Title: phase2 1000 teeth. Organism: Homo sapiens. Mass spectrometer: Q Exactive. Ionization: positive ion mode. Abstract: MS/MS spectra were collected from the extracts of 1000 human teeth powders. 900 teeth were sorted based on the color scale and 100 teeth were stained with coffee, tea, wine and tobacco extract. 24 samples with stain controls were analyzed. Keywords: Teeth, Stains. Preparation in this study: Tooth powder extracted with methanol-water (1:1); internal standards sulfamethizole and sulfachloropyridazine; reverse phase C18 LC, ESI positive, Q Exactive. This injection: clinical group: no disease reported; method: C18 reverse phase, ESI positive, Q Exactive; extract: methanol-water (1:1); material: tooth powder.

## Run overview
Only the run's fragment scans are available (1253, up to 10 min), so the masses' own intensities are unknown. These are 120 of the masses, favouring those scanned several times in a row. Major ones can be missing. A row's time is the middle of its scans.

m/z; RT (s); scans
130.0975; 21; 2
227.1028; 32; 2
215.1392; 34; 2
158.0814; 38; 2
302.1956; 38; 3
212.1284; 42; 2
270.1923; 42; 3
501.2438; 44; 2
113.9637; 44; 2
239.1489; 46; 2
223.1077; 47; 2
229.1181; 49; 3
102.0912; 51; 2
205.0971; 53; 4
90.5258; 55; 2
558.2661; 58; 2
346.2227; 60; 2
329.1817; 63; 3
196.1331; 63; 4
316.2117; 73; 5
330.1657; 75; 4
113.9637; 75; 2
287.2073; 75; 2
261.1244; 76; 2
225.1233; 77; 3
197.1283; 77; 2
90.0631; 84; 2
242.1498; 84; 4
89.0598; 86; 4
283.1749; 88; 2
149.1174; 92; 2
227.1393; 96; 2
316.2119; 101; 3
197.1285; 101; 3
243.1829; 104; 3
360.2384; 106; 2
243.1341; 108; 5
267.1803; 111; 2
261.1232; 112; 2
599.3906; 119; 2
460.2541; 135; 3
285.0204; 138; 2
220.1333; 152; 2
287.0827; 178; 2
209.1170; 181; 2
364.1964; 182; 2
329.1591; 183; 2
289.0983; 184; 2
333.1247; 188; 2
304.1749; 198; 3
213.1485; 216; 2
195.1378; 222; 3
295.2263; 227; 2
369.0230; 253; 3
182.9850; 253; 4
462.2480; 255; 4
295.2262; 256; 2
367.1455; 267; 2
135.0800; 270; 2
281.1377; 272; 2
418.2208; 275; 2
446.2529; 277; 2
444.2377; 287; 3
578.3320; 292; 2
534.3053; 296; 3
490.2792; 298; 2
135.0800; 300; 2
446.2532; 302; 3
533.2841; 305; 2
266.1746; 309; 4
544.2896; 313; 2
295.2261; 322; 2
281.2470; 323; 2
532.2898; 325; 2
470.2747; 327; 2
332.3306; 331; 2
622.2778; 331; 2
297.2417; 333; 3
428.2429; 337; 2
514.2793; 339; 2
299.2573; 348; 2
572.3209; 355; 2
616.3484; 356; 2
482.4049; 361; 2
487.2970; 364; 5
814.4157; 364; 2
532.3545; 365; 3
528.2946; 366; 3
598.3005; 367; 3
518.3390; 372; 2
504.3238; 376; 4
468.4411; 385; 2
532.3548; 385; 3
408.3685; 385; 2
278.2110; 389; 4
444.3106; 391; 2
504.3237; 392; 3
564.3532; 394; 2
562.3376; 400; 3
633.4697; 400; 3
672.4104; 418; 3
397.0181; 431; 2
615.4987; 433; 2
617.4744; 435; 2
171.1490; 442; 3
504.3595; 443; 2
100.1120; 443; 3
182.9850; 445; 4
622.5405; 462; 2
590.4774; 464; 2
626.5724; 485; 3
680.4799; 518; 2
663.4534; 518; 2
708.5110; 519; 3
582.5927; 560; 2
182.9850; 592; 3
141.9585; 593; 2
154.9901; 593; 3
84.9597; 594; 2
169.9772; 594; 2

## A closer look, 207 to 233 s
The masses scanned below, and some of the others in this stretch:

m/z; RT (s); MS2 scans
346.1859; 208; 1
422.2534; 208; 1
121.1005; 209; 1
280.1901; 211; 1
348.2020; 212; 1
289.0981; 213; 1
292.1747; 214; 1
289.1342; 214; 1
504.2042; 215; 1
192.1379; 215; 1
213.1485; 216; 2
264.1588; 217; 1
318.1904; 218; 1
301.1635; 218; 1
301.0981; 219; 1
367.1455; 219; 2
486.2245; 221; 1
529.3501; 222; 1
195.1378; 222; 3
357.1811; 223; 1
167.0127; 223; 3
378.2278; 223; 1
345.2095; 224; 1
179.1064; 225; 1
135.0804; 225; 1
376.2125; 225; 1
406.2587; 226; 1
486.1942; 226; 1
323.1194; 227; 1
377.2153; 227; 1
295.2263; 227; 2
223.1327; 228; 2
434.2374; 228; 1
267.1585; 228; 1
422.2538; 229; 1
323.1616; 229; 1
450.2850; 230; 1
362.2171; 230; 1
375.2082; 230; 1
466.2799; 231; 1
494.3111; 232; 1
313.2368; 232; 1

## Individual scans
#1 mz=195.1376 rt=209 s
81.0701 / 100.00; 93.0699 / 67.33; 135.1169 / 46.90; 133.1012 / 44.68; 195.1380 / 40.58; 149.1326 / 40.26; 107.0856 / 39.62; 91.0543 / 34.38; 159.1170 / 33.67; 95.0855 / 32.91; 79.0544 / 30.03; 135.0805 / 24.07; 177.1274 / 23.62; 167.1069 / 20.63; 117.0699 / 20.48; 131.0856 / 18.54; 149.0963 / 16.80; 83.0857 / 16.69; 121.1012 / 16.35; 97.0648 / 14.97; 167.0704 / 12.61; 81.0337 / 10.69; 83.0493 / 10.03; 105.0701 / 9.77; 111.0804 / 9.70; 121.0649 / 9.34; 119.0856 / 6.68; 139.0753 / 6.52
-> The ion is C12H19O2+. Confidence 1.00.
Assigned peaks: 195.1380 C12H19O2+ (precursor); 177.1274 C12H17O+ (H2O lost); 167.1069 C10H15O2+ (C2H4 lost); 159.1170 C12H15+ (2 H2O lost); 149.1326 C11H17+ (CH2O2 lost); 149.0963 C10H13O+ (C2H6O lost); 139.0753 C8H11O2+ (C4H8 lost); 135.1169 C10H15+ (C2H4O2 lost); 135.0805 C9H11O+ (C3H8O lost); 133.1012 C10H13+ (C2H6O2 lost); 131.0856 C10H11+; 121.1012 C9H13+ (C3H6O2 lost); 121.0649 C8H9O+ (C4H10O lost); 119.0856 C9H11+ (C3H8O2 lost); 117.0699 C9H9+; 111.0804 C7H11O+ (C5H8O lost); 107.0856 C8H11+ (C4H8O2 lost); 105.0701 C8H9+ (C4H10O2 lost); 97.0648 C6H9O+ (C6H10O lost); 95.0855 C7H11+ (C5H8O2 lost); 93.0699 C7H9+ (C5H10O2 lost); 91.0543 C7H7+ (C5H12O2 lost); 83.0857 C6H11+ (C6H8O2 lost); 83.0493 C5H7O+ (C7H12O lost); 81.0701 C6H9+ (C6H10O2 lost); 81.0337 C5H5O+ (C7H14O lost); 79.0544 C6H7+ (C6H12O2 lost)

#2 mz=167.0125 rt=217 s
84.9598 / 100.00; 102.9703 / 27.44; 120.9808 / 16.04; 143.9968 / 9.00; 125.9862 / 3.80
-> Reads as inorganic or metal-containing ion. Confidence 0.80.

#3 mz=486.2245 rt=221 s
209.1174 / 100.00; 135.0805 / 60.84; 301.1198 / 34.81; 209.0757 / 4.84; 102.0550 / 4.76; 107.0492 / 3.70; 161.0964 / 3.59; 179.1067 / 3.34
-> Tentative composition C24H37ClNO7+. Confidence 0.54.
Assigned peaks: 301.1198 C15H22ClO4+ (C9H15NO3 lost); 209.1174 C12H17O3+; 135.0805 C9H11O+

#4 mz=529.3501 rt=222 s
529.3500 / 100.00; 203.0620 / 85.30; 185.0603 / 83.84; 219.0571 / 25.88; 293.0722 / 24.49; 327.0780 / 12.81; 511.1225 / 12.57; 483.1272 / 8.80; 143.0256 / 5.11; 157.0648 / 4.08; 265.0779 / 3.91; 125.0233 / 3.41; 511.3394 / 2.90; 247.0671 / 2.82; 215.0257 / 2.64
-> Formula candidates: C25H54O9P+, score 0.59. If right, neutral C25H53O9P, [M+H]+. If C25H54O9P+: assigned product ions: 185.0603 C12H9O2+, 157.0648 C11H9O+, 125.0233 C6H5O3+.

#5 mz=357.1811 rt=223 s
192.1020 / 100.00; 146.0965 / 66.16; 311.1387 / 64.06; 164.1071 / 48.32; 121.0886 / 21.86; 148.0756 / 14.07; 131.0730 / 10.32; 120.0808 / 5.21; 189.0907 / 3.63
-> Ion C20H25N2O4+, likely [M+H]+ of C20H24N2O4; structure open. Confidence 0.79.
Structure candidates for C20H24N2O4 [M+H]+, most likely first: O=C(O)C(Cc1ccccc1)NCCNC(Cc1ccccc1)C(=O)O, p=16%; O=C(O)CN(CCN(CC(=O)O)Cc1ccccc1)Cc1ccccc1, p=6%; none of these, p=78%
Assigned peaks: 311.1387 C18H19N2O3+ (C2H6O lost); 192.1020 C11H14NO2+ (C9H11NO2 lost); 164.1071 C10H14NO+ (C10H11NO3 lost); 148.0756 C9H10NO+; 146.0965 C10H12N+; 131.0730 C9H9N+•; 121.0886 C8H11N+•; 120.0808 C8H10N+

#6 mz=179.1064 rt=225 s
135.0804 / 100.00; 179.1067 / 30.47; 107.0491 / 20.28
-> The ion is C11H15O2+. Confidence 0.99.
Structure candidates for C11H14O2 [M+H]+, most likely first: 3-(4-hydroxyphenyl)-3-methylbutanal, CC(C)(CC=O)c1ccc(O)cc1, p=21%; 2,4,4-trimethyl-1,3-benzodioxine, CC1Oc2ccccc2C(C)(C)O1, p=3%; none of these, p=76%
Assigned peaks: 179.1067 C11H15O2+ (precursor); 135.0804 C9H11O+ (C2H4O lost); 107.0491 C7H7O+ (C4H8O lost)

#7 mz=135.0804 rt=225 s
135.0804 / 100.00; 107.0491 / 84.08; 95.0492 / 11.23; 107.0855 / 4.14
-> The ion is C9H11O+. Confidence 1.00. Likely class: Phenol ethers.
Assigned peaks: 135.0804 C9H11O+ (precursor); 107.0855 C8H11+ (CO lost); 107.0491 C7H7O+ (C2H4 lost); 95.0492 C6H7O+ (C3H4 lost)

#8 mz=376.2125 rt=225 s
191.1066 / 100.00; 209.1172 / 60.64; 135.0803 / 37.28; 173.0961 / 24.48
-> Level 2: Bisphenol A (2,3-dihydroxypropyl) glycidyl ether | C21H26O5 | [M+NH4]+ | CC(C)(c1ccc(OCC(O)CO)cc1)c1ccc(OCC2CO2)cc1.
Assigned peaks: 209.1172 C12H17O3+ from *C(C)(C)c1ccc(OCC(O)CO)cc1; 191.1066 C12H15O2+ from *C(C)(C)c1ccc(OCC2CO2)cc1; 173.0961 C12H13O+; 135.0803 C9H11O+

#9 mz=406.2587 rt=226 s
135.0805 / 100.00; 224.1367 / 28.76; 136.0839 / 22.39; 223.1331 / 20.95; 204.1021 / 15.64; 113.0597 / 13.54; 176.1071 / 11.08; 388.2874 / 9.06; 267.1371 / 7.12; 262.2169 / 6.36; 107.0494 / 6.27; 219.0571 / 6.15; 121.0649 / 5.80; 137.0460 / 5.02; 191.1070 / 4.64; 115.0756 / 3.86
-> Ion C23H36NO5+, likely [M+NH4]+ of C23H32O5; structure open. Confidence 0.95. Likely class: Benzene and substituted derivatives.
Structure candidates for C23H32O5 [M+NH4]+, most likely first: CCC(O)COc1ccc(C(C)(C)c2ccc(OCC(O)COC)cc2)cc1, p=10%; COCC(O)COc1ccc(C(C)(C)c2ccc(OCC(C)CO)cc2)cc1, p=6%; none of these, p=84%
Assigned peaks: 262.2169 C17H28NO+ (C6H8O4 lost); 223.1331 C13H19O3+ (C10H17NO2 lost); 204.1021 C12H14NO2+; 191.1070 C12H15O2+; 176.1071 C11H14NO+; 135.0805 C9H11O+; 121.0649 C8H9O+; 113.0597 C6H9O2+; 107.0494 C7H7O+

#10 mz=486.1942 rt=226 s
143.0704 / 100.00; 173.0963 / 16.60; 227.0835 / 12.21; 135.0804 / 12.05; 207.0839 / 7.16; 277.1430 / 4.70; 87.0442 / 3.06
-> Tentative composition C20H33NNaO11+. This ion alone may not settle the call. Confidence 0.55.
Assigned peaks: 277.1430 C16H21O4+; 173.0963 C12H13O+; 143.0704 C7H11O3+; 135.0804 C9H11O+

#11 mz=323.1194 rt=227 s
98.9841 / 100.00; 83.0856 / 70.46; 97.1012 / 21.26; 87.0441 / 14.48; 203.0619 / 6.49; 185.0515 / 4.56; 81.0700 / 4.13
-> Low-mass fragments fit 97.1012 C7H13+, 87.0441 C4H7O2+, 83.0856 C6H11+.

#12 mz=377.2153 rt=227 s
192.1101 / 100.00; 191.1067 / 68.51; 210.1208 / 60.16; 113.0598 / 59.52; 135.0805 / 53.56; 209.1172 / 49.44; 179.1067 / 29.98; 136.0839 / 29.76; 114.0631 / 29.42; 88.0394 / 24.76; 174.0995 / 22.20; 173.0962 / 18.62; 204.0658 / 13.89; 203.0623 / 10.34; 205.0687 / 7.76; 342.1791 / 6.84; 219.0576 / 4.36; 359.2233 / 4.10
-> The ion is C21H30NO5+. The selected precursor is its M+1 isotope peak. Confidence 0.95.

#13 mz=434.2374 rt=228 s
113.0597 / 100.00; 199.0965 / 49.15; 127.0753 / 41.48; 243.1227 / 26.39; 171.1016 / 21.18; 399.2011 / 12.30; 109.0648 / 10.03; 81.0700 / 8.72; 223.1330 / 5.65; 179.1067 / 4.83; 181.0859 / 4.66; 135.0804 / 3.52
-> Ion C20H36NO9+, likely [M+NH4]+ of C20H32O9; structure open. Confidence 0.93.
Assigned peaks: 399.2011 C20H31O8+ (H2O + NH3 lost); 243.1227 C12H19O5+ (C8H17NO4 lost); 223.1330 C13H19O3+; 199.0965 C10H15O4+; 181.0859 C10H13O3+; 179.1067 C11H15O2+; 171.1016 C9H15O3+; 127.0753 C7H11O2+; 113.0597 C6H9O2+; 109.0648 C7H9O+; 81.0700 C6H9+

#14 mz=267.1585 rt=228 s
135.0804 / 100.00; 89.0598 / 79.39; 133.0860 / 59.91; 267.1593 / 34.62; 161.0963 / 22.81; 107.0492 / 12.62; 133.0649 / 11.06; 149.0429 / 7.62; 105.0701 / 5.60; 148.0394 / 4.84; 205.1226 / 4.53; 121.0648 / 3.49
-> The ion is C15H23O4+. Confidence 1.00.
Assigned peaks: 267.1593 C15H23O4+ (precursor); 205.1226 C13H17O2+ (C2H6O2 lost); 161.0963 C11H13O+ (C4H10O3 lost); 135.0804 C9H11O+ (C6H12O3 lost); 133.0649 C9H9O+ (C6H14O3 lost); 107.0492 C7H7O+ (C8H16O3 lost); 105.0701 C8H9+ (C7H14O4 lost)

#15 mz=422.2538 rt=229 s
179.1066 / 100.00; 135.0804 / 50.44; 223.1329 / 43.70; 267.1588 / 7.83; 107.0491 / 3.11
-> The ion is C23H36NO6+. Confidence 1.00.
Assigned peaks: 267.1588 C15H23O4+ (C8H13NO2 lost); 223.1329 C13H19O3+ (C10H17NO3 lost); 179.1066 C11H15O2+; 135.0804 C9H11O+

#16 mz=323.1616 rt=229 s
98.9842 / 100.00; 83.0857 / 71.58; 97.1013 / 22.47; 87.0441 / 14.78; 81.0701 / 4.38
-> Ion C14H28O6P+, likely [M+H]+ of C14H27O6P; structure open. Confidence 0.97. Likely class: Organic phosphoric acids and derivatives.
Structure candidates for C14H27O6P [M+H]+, most likely first: 10-Methacryloyloxydecyl dihydrogen phosphate, C=C(C)C(=O)OCCCCCCCCCCOP(=O)(O)O, p=46%; 10-phosphonooxydecyl but-2-enoate, CC=CC(=O)OCCCCCCCCCCOP(=O)(O)O, p=10%; 2-phosphonooxydecyl 2-methylprop-2-enoate, C=C(C)C(=O)OCC(CCCCCCCC)OP(=O)(O)O, p=3%; none of these, p=41%
Assigned peaks: 98.9842 H4O4P+; 97.1013 C7H13+; 87.0441 C4H7O2+; 83.0857 C6H11+; 81.0701 C6H9+

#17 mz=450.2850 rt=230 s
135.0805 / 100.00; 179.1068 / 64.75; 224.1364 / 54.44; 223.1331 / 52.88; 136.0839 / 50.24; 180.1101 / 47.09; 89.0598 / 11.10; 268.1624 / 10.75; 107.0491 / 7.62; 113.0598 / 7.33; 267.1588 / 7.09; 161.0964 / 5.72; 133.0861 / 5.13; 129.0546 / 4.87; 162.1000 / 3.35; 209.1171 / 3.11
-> Ion C25H40NO6+, likely [M+NH4]+ of C25H36O6; structure open. Confidence 0.93.
Assigned peaks: 267.1588 C15H23O4+ (C10H17NO2 lost); 223.1331 C13H19O3+; 179.1068 C11H15O2+; 161.0964 C11H13O+; 135.0805 C9H11O+; 129.0546 C6H9O3+; 113.0598 C6H9O2+; 107.0491 C7H7O+

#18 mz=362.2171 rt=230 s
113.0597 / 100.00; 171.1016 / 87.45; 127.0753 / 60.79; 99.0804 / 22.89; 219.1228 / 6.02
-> The ion is C17H32NO7+. Confidence 1.00.
Assigned peaks: 219.1228 C10H19O5+ (C7H13NO2 lost); 171.1016 C9H15O3+ (C8H17NO4 lost); 127.0753 C7H11O2+; 113.0597 C6H9O2+; 99.0804 C6H11O+

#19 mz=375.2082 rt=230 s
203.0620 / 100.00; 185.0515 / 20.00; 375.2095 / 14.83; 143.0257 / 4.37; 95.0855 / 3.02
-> Ion C22H32O3P+, likely [M+H]+ of C22H31O3P; structure open. Confidence 0.78.
Structure candidates for C22H31O3P [M+H]+, most likely first: 6-diphenylphosphoryldecane-2,5-diol, CCCCC(C(O)CCC(C)O)P(=O)(c1ccccc1)c1ccccc1, p=15%; 2-diphenylphosphoryldecane-3,6-diol, CCCCC(O)CCC(O)C(C)P(=O)(c1ccccc1)c1ccccc1, p=14%; none of these, p=71%

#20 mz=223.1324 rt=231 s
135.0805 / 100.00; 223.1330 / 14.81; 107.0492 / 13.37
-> The ion is C13H19O3+. Possibly formed in the source. Confidence 1.00.
Assigned peaks: 223.1330 C13H19O3+ (precursor); 135.0805 C9H11O+ (C4H8O2 lost); 107.0492 C7H7O+ (C6H12O2 lost)

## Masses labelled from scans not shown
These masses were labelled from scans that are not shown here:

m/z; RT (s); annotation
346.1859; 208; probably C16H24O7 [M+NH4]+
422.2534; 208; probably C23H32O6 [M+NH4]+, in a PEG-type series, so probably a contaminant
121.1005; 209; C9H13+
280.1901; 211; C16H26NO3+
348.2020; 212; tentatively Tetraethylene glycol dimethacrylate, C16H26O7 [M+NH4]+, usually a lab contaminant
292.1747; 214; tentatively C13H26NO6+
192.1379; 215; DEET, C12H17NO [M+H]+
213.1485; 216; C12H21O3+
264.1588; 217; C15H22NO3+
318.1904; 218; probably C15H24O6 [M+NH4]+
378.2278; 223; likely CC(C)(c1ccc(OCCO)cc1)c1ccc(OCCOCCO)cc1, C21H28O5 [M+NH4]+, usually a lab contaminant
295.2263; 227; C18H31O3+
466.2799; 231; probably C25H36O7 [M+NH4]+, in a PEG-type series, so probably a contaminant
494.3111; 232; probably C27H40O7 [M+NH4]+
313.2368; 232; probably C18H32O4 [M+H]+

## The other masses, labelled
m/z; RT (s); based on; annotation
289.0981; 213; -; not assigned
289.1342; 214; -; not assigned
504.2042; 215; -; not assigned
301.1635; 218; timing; probably [M+H]+ of the molecule that gives 318.1904 (C15H24O6)
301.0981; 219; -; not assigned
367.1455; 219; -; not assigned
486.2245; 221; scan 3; tentatively C24H37ClNO7+
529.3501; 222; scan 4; not assigned
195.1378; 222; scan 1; C12H19O2+
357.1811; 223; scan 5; probably C20H24N2O4 [M+H]+
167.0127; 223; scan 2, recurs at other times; probably an inorganic or metal-containing ion (perhaps background, or a peak's tail)
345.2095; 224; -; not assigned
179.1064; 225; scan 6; C11H15O2+
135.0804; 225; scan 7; C9H11O+
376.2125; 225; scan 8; putatively Bisphenol A (2,3-dihydroxypropyl) glycidyl ether, C21H26O5 [M+NH4]+, usually a lab contaminant
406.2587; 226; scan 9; probably C23H32O5 [M+NH4]+
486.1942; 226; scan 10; tentatively C20H33NNaO11+
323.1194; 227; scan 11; not assigned
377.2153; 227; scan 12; perhaps an isotope peak of C21H30NO5+
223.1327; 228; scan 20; C13H19O3+
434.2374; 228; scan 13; probably C20H32O9 [M+NH4]+
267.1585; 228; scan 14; C15H23O4+
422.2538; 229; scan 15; C23H36NO6+, in a PEG-type series, so probably a contaminant
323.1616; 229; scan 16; probably C14H27O6P [M+H]+
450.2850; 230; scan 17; probably C25H36O6 [M+NH4]+
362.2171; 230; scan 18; C17H32NO7+
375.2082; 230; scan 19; probably C22H31O3P [M+H]+

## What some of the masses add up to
- At 218 s, 2 masses probably come from one molecule, C15H24O6: 318.1904 [M+NH4]+ and 301.1635 [M+H]+.